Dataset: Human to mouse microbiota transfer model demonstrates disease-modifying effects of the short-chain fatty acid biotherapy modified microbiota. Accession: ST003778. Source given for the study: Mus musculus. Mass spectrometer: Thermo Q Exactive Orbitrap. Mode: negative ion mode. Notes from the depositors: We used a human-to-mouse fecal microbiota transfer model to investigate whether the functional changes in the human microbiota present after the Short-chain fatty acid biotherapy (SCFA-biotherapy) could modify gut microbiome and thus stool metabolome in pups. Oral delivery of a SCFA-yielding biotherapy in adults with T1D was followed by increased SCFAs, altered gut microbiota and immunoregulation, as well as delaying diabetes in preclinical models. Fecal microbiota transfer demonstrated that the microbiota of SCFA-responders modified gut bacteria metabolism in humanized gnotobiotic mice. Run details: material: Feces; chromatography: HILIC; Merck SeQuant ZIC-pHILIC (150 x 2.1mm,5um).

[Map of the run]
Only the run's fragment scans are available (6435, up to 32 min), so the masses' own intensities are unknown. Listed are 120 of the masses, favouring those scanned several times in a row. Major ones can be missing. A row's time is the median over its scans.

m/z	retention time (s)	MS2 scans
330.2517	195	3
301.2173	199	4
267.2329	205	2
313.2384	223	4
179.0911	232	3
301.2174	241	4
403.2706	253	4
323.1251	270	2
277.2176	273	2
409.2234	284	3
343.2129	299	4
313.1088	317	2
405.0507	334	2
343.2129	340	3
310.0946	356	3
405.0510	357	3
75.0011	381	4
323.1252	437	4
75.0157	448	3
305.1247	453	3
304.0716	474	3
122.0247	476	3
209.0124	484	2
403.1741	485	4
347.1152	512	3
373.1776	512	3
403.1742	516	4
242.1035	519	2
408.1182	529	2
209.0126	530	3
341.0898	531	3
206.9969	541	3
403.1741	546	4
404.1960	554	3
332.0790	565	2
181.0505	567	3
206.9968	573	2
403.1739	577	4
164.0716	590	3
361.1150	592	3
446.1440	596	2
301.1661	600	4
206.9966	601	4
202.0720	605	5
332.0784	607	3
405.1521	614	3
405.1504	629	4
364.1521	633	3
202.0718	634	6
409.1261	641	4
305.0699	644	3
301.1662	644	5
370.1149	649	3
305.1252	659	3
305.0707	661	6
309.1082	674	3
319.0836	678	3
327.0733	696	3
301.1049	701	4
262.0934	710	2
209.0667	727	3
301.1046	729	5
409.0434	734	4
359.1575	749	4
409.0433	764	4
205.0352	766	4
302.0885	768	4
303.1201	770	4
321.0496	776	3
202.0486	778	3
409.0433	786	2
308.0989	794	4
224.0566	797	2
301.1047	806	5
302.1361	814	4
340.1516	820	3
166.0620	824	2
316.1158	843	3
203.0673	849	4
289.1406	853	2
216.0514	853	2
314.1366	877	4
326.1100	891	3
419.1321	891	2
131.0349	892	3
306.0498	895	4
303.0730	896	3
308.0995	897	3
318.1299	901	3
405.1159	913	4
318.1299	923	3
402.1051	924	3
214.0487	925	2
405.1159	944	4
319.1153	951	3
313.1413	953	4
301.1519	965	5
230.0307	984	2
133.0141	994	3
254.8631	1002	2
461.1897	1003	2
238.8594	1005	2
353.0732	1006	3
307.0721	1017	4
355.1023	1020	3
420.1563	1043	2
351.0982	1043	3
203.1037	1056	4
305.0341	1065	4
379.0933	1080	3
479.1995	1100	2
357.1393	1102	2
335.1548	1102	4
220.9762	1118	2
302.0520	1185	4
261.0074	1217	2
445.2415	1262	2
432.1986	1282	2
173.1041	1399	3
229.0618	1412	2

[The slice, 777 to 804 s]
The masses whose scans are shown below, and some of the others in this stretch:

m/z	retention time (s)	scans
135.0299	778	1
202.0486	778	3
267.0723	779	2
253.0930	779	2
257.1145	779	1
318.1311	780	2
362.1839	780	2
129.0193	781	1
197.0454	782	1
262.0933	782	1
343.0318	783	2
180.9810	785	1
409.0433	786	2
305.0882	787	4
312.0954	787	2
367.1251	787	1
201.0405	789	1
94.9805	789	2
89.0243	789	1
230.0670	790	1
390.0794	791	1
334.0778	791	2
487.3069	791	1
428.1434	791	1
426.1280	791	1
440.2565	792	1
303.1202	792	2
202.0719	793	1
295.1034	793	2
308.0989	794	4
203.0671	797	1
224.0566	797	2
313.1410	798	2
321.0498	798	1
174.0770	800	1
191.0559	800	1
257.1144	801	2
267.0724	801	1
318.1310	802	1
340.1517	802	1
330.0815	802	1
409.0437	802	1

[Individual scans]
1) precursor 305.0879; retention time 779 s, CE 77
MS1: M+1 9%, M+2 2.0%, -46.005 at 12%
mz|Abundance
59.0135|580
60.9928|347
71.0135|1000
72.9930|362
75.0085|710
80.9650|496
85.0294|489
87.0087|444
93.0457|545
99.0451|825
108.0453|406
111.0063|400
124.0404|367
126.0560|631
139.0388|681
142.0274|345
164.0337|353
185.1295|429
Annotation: Ion formula C12H17O9-; adduct and structure open. This ion alone may not settle the call.

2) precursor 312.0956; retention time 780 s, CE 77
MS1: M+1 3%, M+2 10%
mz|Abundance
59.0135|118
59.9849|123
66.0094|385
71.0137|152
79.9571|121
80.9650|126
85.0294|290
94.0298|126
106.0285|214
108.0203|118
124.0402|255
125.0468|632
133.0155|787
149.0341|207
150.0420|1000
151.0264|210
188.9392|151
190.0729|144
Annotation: C11H14N5O6-; most likely C11H15N5O6 as [M-H]-. No structure assigned.
Peak assignments: 59.0135 C2H3O2-; 71.0137 C3H3O2-; 85.0294 C4H5O2-; 94.0298 C5H4NO-; 106.0285 C4H2N4-•; 108.0203 C4H2N3O-; 124.0402 C6H6NO2-; 125.0468 C4H5N4O-; 149.0341 C5H3N5O-•; 150.0420 C5H4N5O-; 151.0264 C5H3N4O2-; 190.0729 C8H8N5O-

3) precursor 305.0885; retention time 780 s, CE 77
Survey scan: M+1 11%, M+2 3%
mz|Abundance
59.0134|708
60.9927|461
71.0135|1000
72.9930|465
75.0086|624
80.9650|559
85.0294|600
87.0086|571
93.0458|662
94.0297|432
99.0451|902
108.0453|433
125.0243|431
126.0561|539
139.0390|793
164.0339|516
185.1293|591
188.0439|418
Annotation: Tentative composition C12H17O9-. This ion alone may not settle the call.
Peak assignments: 59.0134 C2H3O2-; 60.9927 CHO3-; 71.0135 C3H3O2-; 72.9930 C2HO3-; 75.0086 C2H3O3-; 85.0294 C4H5O2-; 87.0086 C3H3O3-; 99.0451 C5H7O2-; 125.0243 C6H5O3-; 139.0390 C7H7O3-

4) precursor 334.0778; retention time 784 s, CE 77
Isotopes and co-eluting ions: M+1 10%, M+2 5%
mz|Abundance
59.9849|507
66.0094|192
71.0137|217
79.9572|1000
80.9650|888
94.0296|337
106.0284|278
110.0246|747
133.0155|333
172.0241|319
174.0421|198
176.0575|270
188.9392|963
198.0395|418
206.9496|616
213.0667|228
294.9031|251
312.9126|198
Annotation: Elutes with scan 2, and the two masses fit one molecule, C11H15N5O6, as [M-H]- there and [M+Na-2H]- here. That would make the ion C11H13N5NaO6-.
Peak assignments: 71.0137 C3H3O2-; 94.0296 C5H4NO-; 106.0284 C4H2N4-•; 110.0246 C5H4NO2-; 172.0241 C5H3N5NaO-; 174.0421 C7H4N5O-; 176.0575 C7H6N5O-; 198.0395 C7H5N5NaO-

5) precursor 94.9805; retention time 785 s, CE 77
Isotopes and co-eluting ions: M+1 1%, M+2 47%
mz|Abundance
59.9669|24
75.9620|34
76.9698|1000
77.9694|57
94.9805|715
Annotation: Likely inorganic or metal-containing ion. This scan alone may not settle the call.

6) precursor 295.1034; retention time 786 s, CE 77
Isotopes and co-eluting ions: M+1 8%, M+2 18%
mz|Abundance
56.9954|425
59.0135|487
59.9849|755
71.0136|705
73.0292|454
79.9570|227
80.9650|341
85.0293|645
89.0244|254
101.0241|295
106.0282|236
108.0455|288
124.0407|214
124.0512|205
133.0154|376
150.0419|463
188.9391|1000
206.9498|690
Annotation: C11H19O9-; most likely C11H20O9 as [M-H]-. No structure assigned. Much of the strong signal is not assigned to this ion.

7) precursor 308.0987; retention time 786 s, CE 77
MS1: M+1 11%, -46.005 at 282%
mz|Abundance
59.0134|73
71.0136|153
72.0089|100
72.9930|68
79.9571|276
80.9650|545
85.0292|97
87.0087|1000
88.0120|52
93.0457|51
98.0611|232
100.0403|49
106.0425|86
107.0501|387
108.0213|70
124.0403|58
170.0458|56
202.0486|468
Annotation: Ion formula C11H18NO9-; adduct and structure open.
Peak assignments: 59.0134 C2H3O2-; 71.0136 C3H3O2-; 72.0089 C2H2NO2-; 72.9930 C2HO3-; 85.0292 C4H5O2-; 87.0087 C3H3O3-; 98.0611 C5H8NO-; 100.0403 C4H6NO2-; 107.0501 C7H7O-; 124.0403 C6H6NO2-; 170.0458 C7H8NO4-; 202.0486 C8H10O6-•

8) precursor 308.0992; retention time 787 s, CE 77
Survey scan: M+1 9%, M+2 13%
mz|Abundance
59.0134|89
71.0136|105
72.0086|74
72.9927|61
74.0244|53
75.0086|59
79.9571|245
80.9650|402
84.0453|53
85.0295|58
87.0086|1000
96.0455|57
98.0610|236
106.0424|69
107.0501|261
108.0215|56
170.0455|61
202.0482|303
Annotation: C11H18NO9-; most likely C11H19NO9 as [M-H]-. No structure assigned.
Structure candidates for C11H19NO9 [M-H]-, most likely first: 0.09 N-acetylneuraminate, CC(=O)NC1C(O)CC(O)(C(=O)O)OC1C(O)C(O)CO; 0.05 Aceneuramic acid, CC(=O)NC(C(O)CC(=O)C(=O)O)C(O)C(O)C(O)CO; 0.86 none of these
Peak assignments: 59.0134 C2H3O2-; 71.0136 C3H3O2-; 72.0086 C2H2NO2-; 72.9927 C2HO3-; 74.0244 C2H4NO2-; 75.0086 C2H3O3-; 84.0453 C4H6NO-; 85.0295 C4H5O2-; 87.0086 C3H3O3-; 96.0455 C5H6NO-; 98.0610 C5H8NO-; 107.0501 C7H7O-; 170.0455 C7H8NO4-; 202.0482 C8H10O6-•

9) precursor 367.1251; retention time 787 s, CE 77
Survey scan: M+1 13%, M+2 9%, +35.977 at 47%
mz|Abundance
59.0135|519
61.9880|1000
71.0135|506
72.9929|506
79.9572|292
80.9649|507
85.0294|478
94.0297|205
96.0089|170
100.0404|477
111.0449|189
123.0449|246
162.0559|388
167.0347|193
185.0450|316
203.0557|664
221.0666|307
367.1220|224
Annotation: Ranked ion formulas (unconfirmed): C15H19N4O7- 0.08. Precursor loses C6H10O4 to 221.0666. Low-mass fragments fit 123.0449 C7H7O2-, 111.0449 C6H7O2-, 100.0404 C4H6NO2-, 96.0089 C4H2NO2-, 94.0297 C5H4NO-, 85.0294 C4H5O2-, 72.9929 C2HO3-, 71.0135 C3H3O2-, 59.0135 C2H3O2-.

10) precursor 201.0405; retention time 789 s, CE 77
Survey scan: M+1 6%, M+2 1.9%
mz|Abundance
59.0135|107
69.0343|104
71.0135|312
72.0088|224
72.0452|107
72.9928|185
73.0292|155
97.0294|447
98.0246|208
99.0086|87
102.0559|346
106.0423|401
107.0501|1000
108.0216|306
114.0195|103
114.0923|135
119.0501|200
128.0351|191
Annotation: Tentative composition C8H9O6-.
Peak assignments: 59.0135 C2H3O2-; 69.0343 C4H5O-; 71.0135 C3H3O2-; 72.9928 C2HO3-; 73.0292 C3H5O2-; 97.0294 C5H5O2-; 99.0086 C4H3O3-; 106.0423 C7H6O-•; 108.0216 C6H4O2-•

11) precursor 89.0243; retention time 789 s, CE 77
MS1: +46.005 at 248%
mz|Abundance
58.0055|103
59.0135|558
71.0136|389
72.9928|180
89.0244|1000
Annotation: Likely Glyceraldehyde, O=CC(O)CO or a close isomer (C3H6O3, [M-H]-). Class: Organooxygen compounds.
Structure candidates for C3H6O3 [M-H]-, most likely first: 0.15 Glyceraldehyde, O=CC(O)CO; 0.04 1,1-dihydroxypropan-2-one, CC(=O)C(O)O; 0.81 none of these
Peak assignments: 59.0135 C2H3O2- (CH2O lost); 71.0136 C3H3O2- (H2O lost); 72.9928 C2HO3- (CH4 lost); 89.0244 C3H5O3- precursor

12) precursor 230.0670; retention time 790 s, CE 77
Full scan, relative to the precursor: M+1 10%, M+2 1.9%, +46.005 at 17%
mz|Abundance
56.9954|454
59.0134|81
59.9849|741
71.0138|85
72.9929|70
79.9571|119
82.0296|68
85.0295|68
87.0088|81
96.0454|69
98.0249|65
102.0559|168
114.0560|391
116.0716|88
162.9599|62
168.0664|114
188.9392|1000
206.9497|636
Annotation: Tentative composition C9H12NO6-. This ion alone may not settle the call. Much of the strong signal is not assigned to this ion.

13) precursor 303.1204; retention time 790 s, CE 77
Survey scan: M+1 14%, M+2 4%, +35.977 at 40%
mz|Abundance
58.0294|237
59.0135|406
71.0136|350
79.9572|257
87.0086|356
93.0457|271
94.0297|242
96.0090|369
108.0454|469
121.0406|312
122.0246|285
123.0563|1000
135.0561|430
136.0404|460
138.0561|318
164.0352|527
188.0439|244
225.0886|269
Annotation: Tentative composition C12H19N2O7-. This ion alone may not settle the call.
Peak assignments: 58.0294 C2H4NO-; 59.0135 C2H3O2-; 71.0136 C3H3O2-; 87.0086 C3H3O3-; 93.0457 C5H5N2-; 94.0297 C5H4NO-; 96.0090 C4H2NO2-; 108.0454 C6H6NO-; 121.0406 C6H5N2O-; 122.0246 C6H4NO2-; 123.0563 C6H7N2O-; 135.0561 C7H7N2O-; 136.0404 C7H6NO2-; 138.0561 C7H8NO2-; 164.0352 C8H6NO3-; 188.0439 C6H8N2O5-•; 225.0886 C10H13N2O4- (C2H6O3 lost)

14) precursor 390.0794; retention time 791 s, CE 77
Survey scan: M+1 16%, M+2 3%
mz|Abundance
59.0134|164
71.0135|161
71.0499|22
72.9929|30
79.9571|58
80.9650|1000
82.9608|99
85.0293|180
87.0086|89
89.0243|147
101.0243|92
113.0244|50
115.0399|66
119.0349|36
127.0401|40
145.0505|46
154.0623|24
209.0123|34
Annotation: Ranked ion formulas (unconfirmed): C14H20N3O6S2- 0.29. Low-mass fragments fit 115.0399 C5H7O3-, 101.0243 C4H5O3-, 89.0243 C3H5O3-, 87.0086 C3H3O3-, 85.0293 C4H5O2-, 71.0135 C3H3O2-, 59.0134 C2H3O2-.

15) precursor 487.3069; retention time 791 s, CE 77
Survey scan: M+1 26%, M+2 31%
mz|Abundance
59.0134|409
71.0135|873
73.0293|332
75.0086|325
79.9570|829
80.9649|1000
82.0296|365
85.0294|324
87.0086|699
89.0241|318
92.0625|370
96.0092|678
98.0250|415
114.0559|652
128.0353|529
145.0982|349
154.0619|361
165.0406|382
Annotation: Low-mass fragments fit 154.0619 C6H8N3O2-, 145.0982 C6H13N2O2-, 128.0353 C5H6NO3-, 114.0559 C5H8NO2-, 98.0250 C4H4NO2-, 96.0092 C4H2NO2-, 89.0241 C3H5O3-, 87.0086 C3H3O3-, 85.0294 C4H5O2-, 82.0296 C4H4NO-, 75.0086 C2H3O3-, 73.0293 C3H5O2-, 71.0135 C3H3O2-, 59.0134 C2H3O2-.

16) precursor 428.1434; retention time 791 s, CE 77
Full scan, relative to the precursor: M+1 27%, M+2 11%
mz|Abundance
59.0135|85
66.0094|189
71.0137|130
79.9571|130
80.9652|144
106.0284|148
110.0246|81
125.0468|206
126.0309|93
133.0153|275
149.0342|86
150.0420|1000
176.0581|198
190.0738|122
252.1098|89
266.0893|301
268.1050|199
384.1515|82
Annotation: Precursor loses C6H10O5 to 266.0893. Low-mass fragments fit 110.0246 C5H4NO2-, 71.0137 C3H3O2-, 59.0135 C2H3O2-.

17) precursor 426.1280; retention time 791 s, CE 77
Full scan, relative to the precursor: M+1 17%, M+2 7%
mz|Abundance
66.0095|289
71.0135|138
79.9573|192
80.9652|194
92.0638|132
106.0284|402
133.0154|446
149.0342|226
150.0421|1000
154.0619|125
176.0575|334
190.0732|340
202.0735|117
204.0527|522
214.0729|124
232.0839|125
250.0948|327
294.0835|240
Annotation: Ranked ion formulas (unconfirmed): C17H24N5O4S2- 0.12. Precursor loses C6H8O6 to 250.0948. Low-mass fragments fit 154.0619 C6H8N3O2-, 71.0135 C3H3O2-.

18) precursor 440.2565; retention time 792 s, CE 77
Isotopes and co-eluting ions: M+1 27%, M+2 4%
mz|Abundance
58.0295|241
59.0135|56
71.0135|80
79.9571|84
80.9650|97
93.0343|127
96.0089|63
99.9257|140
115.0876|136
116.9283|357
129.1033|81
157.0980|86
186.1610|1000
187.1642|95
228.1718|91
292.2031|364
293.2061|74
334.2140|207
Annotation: Low-mass fragments fit 157.0980 C7H13N2O2-, 129.1033 C6H13N2O-, 115.0876 C5H11N2O-, 96.0089 C4H2NO2-, 93.0343 C6H5O-, 71.0135 C3H3O2-, 59.0135 C2H3O2-, 58.0295 C2H4NO-.

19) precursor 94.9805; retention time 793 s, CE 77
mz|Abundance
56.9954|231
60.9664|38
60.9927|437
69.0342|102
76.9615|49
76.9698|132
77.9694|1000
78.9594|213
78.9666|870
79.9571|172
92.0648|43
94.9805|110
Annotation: Likely inorganic or metal-containing ion.

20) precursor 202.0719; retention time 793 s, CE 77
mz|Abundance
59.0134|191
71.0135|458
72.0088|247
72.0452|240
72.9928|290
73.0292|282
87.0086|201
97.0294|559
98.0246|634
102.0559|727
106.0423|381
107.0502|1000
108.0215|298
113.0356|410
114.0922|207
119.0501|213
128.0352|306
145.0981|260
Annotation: Ion formula C8H12NO5-; adduct and structure open.
Peak assignments: 59.0134 C2H3O2-; 71.0135 C3H3O2-; 72.0088 C2H2NO2-; 72.0452 C3H6NO-; 72.9928 C2HO3-; 73.0292 C3H5O2-; 87.0086 C3H3O3-; 97.0294 C5H5O2-; 98.0246 C4H4NO2-; 102.0559 C4H8NO2-; 106.0423 C7H6O-•; 107.0502 C7H7O- (CH5NO4 lost); 108.0215 C6H4O2-•; 114.0922 C6H12NO- (C2O4 lost); 128.0352 C5H6NO3- (C3H6O2 lost)

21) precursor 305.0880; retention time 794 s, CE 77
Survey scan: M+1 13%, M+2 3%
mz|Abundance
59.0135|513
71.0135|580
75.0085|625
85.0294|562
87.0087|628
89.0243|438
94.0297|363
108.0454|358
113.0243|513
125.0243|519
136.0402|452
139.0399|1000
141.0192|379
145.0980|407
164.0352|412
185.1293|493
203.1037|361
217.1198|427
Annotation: Ion formula C12H17O9-; adduct and structure open. This ion alone may not settle the call.
Peak assignments: 59.0135 C2H3O2-; 71.0135 C3H3O2-; 75.0085 C2H3O3-; 85.0294 C4H5O2-; 87.0087 C3H3O3-; 89.0243 C3H5O3-; 113.0243 C5H5O3-; 125.0243 C6H5O3-; 139.0399 C7H7O3-; 141.0192 C6H5O4-

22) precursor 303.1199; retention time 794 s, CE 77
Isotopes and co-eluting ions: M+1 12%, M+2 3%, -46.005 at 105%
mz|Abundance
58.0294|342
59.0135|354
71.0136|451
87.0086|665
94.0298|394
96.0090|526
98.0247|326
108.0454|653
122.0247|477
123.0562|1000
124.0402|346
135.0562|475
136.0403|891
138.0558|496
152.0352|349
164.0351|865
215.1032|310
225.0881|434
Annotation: Tentative composition C12H19N2O7-. This ion alone may not settle the call.
Peak assignments: 58.0294 C2H4NO-; 59.0135 C2H3O2-; 71.0136 C3H3O2-; 87.0086 C3H3O3-; 94.0298 C5H4NO-; 96.0090 C4H2NO2-; 98.0247 C4H4NO2-; 108.0454 C6H6NO-; 122.0247 C6H4NO2-; 123.0562 C6H7N2O-; 124.0402 C6H6NO2-; 135.0562 C7H7N2O-; 136.0403 C7H6NO2-; 138.0558 C7H8NO2-; 152.0352 C7H6NO3-; 164.0351 C8H6NO3-; 215.1032 C9H15N2O4- (C3H4O3 lost); 225.0881 C10H13N2O4- (C2H6O3 lost)

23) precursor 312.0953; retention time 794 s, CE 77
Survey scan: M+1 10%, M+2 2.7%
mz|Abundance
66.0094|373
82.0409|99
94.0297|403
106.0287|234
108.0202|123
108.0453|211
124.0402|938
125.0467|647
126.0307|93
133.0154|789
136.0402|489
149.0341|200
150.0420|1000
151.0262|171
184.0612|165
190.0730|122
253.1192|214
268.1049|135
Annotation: C11H14N5O6-; most likely C11H15N5O6 as [M-H]-. No structure assigned.
Peak assignments: 82.0409 C3H4N3-; 94.0297 C5H4NO-; 106.0287 C4H2N4-•; 108.0202 C4H2N3O-; 108.0453 C6H6NO-; 124.0402 C6H6NO2-; 125.0467 C4H5N4O-; 126.0307 C4H4N3O2-; 136.0402 C7H6NO2-; 149.0341 C5H3N5O-•; 150.0420 C5H4N5O-; 151.0262 C5H3N4O2-; 184.0612 C8H10NO4-; 190.0730 C8H8N5O-; 268.1049 C10H14N5O4- (CO2 lost)

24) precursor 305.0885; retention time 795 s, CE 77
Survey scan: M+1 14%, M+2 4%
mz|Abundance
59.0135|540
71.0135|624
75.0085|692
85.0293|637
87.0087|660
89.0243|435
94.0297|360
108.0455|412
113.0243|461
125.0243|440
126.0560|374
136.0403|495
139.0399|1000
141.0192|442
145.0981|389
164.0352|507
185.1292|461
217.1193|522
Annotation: Tentative composition C12H17O9-. This ion alone may not settle the call.
Peak assignments: 59.0135 C2H3O2-; 71.0135 C3H3O2-; 75.0085 C2H3O3-; 85.0293 C4H5O2-; 87.0087 C3H3O3-; 89.0243 C3H5O3-; 113.0243 C5H5O3-; 125.0243 C6H5O3-; 139.0399 C7H7O3-; 141.0192 C6H5O4-

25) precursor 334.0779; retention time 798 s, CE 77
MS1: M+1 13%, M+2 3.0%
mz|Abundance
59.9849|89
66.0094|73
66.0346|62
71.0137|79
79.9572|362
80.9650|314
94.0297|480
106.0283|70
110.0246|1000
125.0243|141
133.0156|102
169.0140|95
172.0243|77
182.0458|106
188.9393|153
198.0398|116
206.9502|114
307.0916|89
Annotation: This mass peaks at the same time as that of scan 2, and the two masses fit one molecule, C11H15N5O6, as [M-H]- there and [M+Na-2H]- here. The ion is then C11H13N5NaO6-.
Peak assignments: 66.0346 C4H4N-; 71.0137 C3H3O2-; 94.0297 C5H4NO-; 110.0246 C5H4NO2-; 125.0243 C6H5O3-; 169.0140 C7H5O5-; 172.0243 C5H3N5NaO-; 182.0458 C8H8NO4-

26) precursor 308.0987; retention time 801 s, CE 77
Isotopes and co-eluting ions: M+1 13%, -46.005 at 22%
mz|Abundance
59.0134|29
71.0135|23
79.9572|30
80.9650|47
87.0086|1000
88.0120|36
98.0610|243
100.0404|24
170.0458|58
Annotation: [M-H]- of N-acetylneuraminate (C11H19NO9); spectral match. CC(=O)NC1C(O)CC(O)(C(=O)O)OC1C(O)C(O)CO Alternative with the same formula: Aceneuramic acid (CC(=O)NC(C(O)CC(=O)C(=O)O)C(O)C(O)C(O)CO). (Organooxygen compounds).
Peak assignments: 59.0134 C2H3O2-; 87.0086 C3H3O3-; 98.0610 C5H8NO-; 100.0404 C4H6NO2-; 170.0458 C7H8NO4-

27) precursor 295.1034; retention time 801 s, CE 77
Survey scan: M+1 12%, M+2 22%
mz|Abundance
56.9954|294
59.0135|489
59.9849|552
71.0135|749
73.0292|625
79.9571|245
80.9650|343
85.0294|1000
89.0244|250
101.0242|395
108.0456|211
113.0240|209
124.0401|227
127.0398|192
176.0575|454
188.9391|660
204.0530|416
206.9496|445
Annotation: C11H19O9-; most likely C11H20O9 as [M-H]-. No structure assigned.
Peak assignments: 59.0135 C2H3O2-; 71.0135 C3H3O2-; 73.0292 C3H5O2-; 85.0294 C4H5O2-; 89.0244 C3H5O3-; 101.0242 C4H5O3-; 113.0240 C5H5O3-; 127.0398 C6H7O3-

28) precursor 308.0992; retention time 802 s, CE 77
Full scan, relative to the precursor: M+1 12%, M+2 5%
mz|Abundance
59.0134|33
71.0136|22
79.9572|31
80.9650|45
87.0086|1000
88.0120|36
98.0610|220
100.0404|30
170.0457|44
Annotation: Neutral formula C11H19NO9 ([M-H]-); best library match N-acetylneuraminate, SMILES CC(=O)NC1C(O)CC(O)(C(=O)O)OC1C(O)C(O)CO. Alternative with the same formula: Aceneuramic acid (CC(=O)NC(C(O)CC(=O)C(=O)O)C(O)C(O)C(O)CO). Class: Organic oxygen compounds / Organooxygen compounds.
Peak assignments: 59.0134 C2H3O2-; 87.0086 C3H3O3-; 98.0610 C5H8NO-; 100.0404 C4H6NO2-; 170.0457 C7H8NO4-

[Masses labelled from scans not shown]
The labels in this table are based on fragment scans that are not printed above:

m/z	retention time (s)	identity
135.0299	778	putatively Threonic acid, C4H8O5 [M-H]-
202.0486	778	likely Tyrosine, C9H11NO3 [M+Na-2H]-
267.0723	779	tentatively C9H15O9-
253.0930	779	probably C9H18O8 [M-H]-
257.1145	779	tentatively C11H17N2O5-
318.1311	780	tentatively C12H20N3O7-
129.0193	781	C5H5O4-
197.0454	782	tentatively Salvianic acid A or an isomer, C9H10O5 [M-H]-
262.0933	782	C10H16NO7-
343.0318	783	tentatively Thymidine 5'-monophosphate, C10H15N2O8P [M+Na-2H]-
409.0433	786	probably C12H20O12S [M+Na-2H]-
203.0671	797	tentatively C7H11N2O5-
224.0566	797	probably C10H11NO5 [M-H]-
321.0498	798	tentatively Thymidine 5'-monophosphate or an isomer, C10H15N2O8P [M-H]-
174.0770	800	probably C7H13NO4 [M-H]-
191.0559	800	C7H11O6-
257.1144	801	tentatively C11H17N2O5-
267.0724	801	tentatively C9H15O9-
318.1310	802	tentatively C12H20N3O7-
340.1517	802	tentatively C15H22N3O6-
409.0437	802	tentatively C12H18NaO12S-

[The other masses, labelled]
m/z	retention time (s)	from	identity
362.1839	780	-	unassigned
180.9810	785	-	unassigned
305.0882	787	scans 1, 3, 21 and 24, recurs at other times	probably C12H17O9- (perhaps background, or a peak's tail)
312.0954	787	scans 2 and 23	probably C11H15N5O6 [M-H]-
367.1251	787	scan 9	unassigned
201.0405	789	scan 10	tentatively C8H9O6-
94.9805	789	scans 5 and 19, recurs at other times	probably an inorganic or metal-containing ion (perhaps background, or a peak's tail)
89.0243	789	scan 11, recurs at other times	likely Glyceraldehyde or an isomer, C3H6O3 [M-H]- (perhaps background, or a peak's tail)
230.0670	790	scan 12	tentatively C9H12NO6- (the spectrum may be mixed)
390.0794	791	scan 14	unassigned
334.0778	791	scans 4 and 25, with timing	probably [M+Na-2H]- of the molecule that gives 312.0954 (C11H15N5O6)
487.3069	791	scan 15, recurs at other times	unassigned (perhaps background, or a peak's tail)
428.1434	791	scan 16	unassigned
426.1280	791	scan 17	unassigned
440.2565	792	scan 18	unassigned
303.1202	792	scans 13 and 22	tentatively C12H19N2O7-
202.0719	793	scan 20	C8H12NO5-
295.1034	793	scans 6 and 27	probably C11H20O9 [M-H]- (the spectrum may be mixed)
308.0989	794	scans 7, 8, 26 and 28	putatively N-acetylneuraminate or an isomer, C11H19NO9 [M-H]-
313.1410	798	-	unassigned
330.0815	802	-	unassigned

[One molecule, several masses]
- At 787 s, 2 masses probably come from one molecule, C11H15N5O6: 312.0954 [M-H]- and 334.0778 [M+Na-2H]-.